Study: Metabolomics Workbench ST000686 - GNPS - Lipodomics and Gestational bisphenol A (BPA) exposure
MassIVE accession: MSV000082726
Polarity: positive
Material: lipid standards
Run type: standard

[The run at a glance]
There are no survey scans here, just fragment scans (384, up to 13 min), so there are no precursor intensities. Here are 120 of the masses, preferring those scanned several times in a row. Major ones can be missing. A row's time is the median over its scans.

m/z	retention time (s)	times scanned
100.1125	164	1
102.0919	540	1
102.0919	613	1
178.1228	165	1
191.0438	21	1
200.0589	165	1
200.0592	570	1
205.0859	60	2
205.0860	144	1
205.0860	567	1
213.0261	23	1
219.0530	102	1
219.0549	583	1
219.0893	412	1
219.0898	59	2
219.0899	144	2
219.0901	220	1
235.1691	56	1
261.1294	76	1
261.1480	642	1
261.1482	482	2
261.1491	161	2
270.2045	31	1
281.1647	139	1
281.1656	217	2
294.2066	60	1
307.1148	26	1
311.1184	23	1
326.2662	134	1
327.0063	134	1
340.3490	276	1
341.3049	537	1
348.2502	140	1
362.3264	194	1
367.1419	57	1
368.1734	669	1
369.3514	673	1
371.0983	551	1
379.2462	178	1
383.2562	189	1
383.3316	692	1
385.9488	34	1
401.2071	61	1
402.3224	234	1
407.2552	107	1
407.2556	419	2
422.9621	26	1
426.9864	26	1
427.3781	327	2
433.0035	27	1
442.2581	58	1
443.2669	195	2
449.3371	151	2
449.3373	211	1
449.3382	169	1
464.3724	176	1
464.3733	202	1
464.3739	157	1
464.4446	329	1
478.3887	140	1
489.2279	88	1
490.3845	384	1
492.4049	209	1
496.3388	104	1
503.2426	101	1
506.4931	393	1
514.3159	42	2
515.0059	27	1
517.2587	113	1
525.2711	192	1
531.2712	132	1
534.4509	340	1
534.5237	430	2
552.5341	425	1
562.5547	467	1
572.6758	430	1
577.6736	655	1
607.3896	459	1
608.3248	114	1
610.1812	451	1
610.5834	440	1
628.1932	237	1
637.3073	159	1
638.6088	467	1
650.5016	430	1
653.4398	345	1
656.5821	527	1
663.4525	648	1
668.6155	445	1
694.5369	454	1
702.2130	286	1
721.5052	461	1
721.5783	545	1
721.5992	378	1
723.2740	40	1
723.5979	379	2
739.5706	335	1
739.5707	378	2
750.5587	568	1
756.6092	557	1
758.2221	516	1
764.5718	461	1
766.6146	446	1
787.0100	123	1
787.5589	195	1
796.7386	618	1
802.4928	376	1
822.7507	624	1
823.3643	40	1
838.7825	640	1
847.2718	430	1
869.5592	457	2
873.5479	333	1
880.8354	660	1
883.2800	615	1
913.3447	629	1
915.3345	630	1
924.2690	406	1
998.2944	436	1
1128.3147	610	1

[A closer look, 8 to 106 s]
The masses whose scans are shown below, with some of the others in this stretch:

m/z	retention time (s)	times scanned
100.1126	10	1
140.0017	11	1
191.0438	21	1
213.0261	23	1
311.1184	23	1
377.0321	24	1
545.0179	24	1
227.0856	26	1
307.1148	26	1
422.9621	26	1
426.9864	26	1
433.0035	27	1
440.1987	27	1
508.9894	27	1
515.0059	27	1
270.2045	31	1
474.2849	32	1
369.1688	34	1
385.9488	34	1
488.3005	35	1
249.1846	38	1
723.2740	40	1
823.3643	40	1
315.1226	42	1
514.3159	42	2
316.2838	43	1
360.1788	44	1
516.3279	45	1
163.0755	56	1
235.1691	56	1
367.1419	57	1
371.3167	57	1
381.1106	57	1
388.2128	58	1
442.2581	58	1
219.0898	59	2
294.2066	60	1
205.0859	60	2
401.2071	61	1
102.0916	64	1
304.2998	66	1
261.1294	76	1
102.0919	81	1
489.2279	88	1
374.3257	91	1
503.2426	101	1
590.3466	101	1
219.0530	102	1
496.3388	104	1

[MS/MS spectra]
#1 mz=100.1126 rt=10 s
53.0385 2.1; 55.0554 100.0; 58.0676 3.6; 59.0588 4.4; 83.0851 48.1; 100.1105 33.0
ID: Composition C6H14N+; not identified further. This scan alone may not settle the call.

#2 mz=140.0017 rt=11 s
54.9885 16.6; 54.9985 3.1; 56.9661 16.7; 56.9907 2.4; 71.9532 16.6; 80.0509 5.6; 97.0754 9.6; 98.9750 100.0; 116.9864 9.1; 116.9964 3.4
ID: Reads as inorganic or metal-containing ion. Confidence 0.80.

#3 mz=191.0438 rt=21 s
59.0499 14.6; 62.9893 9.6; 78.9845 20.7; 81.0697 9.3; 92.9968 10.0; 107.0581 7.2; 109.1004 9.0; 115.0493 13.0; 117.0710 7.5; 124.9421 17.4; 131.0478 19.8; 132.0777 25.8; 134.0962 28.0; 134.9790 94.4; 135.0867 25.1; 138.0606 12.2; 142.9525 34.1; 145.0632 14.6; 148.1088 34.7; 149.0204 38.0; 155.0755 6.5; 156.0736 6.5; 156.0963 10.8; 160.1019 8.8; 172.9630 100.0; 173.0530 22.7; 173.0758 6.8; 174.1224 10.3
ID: Low-mass fragments fit 115.0493 C4H7N2O2+, 59.0499 C3H7O+. No formula scored well. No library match.

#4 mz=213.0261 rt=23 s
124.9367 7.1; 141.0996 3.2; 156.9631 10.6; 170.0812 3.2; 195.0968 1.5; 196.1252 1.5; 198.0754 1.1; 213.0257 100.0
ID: Reads as inorganic or metal-containing ion. Confidence 0.80.

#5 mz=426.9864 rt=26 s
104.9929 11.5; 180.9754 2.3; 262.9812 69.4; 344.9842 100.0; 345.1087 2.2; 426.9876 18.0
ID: Reads as inorganic or metal-containing ion. Confidence 0.80.

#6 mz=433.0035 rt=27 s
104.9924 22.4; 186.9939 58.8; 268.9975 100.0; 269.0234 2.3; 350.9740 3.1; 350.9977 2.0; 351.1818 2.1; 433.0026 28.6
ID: Likely salt cluster ion: C10H15O10Na6+. Confidence 0.83.

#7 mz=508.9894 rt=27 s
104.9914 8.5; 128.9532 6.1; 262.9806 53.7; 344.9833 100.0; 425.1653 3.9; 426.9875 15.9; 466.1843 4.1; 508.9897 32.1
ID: Reads as inorganic or metal-containing ion. Confidence 0.80.

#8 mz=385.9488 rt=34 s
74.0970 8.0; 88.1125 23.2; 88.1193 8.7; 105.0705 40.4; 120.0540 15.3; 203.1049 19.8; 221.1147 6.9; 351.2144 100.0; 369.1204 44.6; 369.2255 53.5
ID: Low-mass fragments fit 105.0705 C8H9+, 88.1125 C5H14N+, 74.0970 C4H12N+. No formula scored well. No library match.

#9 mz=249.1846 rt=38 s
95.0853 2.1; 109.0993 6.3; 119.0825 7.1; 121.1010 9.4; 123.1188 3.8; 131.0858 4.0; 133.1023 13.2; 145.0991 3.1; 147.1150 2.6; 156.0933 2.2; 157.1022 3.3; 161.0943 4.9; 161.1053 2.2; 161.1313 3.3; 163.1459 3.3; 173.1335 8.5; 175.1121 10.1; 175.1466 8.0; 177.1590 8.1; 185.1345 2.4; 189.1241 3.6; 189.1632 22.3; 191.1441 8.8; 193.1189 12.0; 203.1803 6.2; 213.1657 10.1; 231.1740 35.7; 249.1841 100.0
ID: Likely formula C16H24O2 ([M+H]+, ion C16H25O2+). This scan alone may not settle the call. Confidence 0.76.
Peak formulas, by exact mass:
95.0853 C7H11+
121.1010 C9H13+
131.0858 C10H11+
161.0943 C11H13O+ (C5H12O lost)
161.1313 C12H17+ (C4H8O2 lost)
175.1121 C12H15O+ (C4H10O lost)
175.1466 C13H19+ (C3H6O2 lost)
189.1632 C14H21+ (C2H4O2 lost)
203.1803 C15H23+ (CH2O2 lost)
231.1740 C16H23O+ (H2O lost)
249.1841 C16H25O2+ (precursor)

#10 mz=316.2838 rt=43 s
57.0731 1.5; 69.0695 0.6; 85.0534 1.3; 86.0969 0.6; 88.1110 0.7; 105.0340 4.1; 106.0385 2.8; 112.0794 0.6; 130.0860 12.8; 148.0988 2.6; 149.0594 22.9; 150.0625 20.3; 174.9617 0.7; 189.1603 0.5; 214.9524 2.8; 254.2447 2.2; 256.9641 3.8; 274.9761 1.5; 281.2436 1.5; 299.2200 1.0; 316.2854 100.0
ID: Tentative composition C18H38NO3+.

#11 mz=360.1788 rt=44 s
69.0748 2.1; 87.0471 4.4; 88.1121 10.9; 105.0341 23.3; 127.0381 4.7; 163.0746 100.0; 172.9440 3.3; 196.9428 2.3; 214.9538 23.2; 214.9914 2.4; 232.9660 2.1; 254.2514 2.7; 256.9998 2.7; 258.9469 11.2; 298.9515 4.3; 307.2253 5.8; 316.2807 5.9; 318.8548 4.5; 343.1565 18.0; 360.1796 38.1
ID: Low-mass fragments fit 88.1121 C5H14N+. Tentative formulas, best first: C20H26NO5+ 0.15. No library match.

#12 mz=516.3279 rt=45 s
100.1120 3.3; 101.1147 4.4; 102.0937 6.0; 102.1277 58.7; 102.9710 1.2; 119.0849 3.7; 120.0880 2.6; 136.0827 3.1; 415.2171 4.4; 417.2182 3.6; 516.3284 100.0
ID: Low-mass fragments fit 119.0849 C9H11+, 102.1277 C6H16N+, 100.1120 C6H14N+. Tentative formulas, best first: C25H46N3O8+ 0.10. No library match.

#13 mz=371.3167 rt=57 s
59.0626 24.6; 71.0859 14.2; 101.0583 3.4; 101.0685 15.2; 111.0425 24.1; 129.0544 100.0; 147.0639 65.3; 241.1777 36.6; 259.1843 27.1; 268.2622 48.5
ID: Likely formula C22H42O4 ([M+H]+, ion C22H43O4+). Confidence 0.97. Likely class: Fatty Acyls.
Peak formulas, by exact mass:
71.0859 C5H11+
111.0425 C6H7O2+
129.0544 C6H9O3+
147.0639 C6H11O4+
241.1777 C14H25O3+

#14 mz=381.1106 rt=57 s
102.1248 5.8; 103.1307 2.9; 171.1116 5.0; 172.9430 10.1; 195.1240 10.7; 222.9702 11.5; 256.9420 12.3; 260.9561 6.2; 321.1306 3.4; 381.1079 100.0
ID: Tentative composition C20H22KO5+. Another ion of the same compound would help confirm this.

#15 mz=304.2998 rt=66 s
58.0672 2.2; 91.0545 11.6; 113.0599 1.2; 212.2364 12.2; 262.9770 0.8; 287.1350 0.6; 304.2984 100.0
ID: [M]+ of C21H38N: Benzododecinium, CCCCCCCCCCCC[N+](C)(C)Cc1ccccc1, or an isomer much like it. Confidence 0.95. Likely class: Benzene and substituted derivatives.
Peak formulas, by exact mass:
91.0545 C7H7+
212.2364 C14H30N+ (C7H8 lost)
304.2984 C21H38N+ (precursor)

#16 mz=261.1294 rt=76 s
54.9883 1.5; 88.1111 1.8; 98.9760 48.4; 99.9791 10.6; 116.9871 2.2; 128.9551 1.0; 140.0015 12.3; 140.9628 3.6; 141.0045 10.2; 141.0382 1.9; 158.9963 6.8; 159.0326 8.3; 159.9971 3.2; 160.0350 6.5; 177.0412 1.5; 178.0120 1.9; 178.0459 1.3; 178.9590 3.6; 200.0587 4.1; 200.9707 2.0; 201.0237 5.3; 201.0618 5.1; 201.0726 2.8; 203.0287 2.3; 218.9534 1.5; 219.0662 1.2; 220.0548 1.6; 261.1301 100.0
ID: Likely calcium adduct ion: CaC10H25N2OS+. Confidence 0.51.

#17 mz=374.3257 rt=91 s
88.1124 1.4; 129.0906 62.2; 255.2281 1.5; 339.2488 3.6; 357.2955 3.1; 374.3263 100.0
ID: Tentative formulas, best first: C21H44NO4+ 0.65. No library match.

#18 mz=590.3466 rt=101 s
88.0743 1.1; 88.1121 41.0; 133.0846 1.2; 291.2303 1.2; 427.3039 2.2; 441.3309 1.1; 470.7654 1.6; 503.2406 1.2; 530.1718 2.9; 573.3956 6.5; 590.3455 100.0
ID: Low-mass fragments fit 88.1121 C5H14N+. Tentative formulas, best first: C36H48NO6+ 0.24; C29H53NO9P+ 0.20. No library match.

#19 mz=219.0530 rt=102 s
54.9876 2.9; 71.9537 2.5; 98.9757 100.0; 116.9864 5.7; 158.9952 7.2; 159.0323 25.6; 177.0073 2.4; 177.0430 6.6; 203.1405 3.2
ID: Reads as metal adduct ion. Confidence 0.60.

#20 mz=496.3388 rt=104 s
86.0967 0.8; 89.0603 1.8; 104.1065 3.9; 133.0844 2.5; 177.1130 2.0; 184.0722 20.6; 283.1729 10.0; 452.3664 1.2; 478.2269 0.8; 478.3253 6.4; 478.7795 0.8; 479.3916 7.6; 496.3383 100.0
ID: Level 3: LPC 16:0 | C24H50NO7P | [M+H]+.
Peak formulas, by exact mass:
104.1065 C5H14NO+
184.0722 C5H15NO4P+
478.3253 C24H49NO6P+ (H2O lost)
496.3383 C24H51NO7P+ (precursor)

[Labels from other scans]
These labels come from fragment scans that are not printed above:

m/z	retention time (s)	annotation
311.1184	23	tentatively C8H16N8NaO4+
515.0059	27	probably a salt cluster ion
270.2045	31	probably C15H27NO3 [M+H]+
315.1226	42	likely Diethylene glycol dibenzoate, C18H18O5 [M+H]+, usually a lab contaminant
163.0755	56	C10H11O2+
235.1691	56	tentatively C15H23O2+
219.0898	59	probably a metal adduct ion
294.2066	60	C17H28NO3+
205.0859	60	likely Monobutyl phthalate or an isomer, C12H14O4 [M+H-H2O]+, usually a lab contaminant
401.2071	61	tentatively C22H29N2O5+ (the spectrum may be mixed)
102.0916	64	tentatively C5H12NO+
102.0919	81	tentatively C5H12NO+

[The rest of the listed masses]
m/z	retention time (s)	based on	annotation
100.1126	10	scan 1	probably C6H14N+
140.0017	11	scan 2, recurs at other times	probably an inorganic or metal-containing ion (perhaps background, or a peak's tail)
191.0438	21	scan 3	unlabelled
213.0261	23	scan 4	probably an inorganic or metal-containing ion
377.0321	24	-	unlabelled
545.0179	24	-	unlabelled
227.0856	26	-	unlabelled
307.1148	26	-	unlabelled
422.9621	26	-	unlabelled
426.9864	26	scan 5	probably an inorganic or metal-containing ion
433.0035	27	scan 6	probably a salt cluster ion
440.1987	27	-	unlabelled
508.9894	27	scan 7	probably an inorganic or metal-containing ion
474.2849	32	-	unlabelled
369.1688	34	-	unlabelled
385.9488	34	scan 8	unlabelled
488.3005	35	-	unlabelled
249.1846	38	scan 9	probably C16H24O2 [M+H]+
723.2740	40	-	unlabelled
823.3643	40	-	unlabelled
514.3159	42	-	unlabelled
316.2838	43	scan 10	tentatively C18H38NO3+
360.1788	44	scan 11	unlabelled
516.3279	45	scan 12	unlabelled
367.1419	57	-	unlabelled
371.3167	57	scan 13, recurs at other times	probably C22H42O4 [M+H]+ (perhaps background, or a peak's tail)
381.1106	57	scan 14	tentatively C20H22KO5+
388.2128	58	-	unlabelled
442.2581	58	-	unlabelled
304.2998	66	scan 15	Benzododecinium or an isomer, C21H38N [M]+, usually a lab contaminant
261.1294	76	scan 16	probably a calcium adduct ion
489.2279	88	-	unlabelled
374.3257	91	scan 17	unlabelled
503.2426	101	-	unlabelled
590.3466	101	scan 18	unlabelled
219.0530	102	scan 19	probably a metal adduct ion
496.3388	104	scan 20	LPC 16:0, C24H50NO7P [M+H]+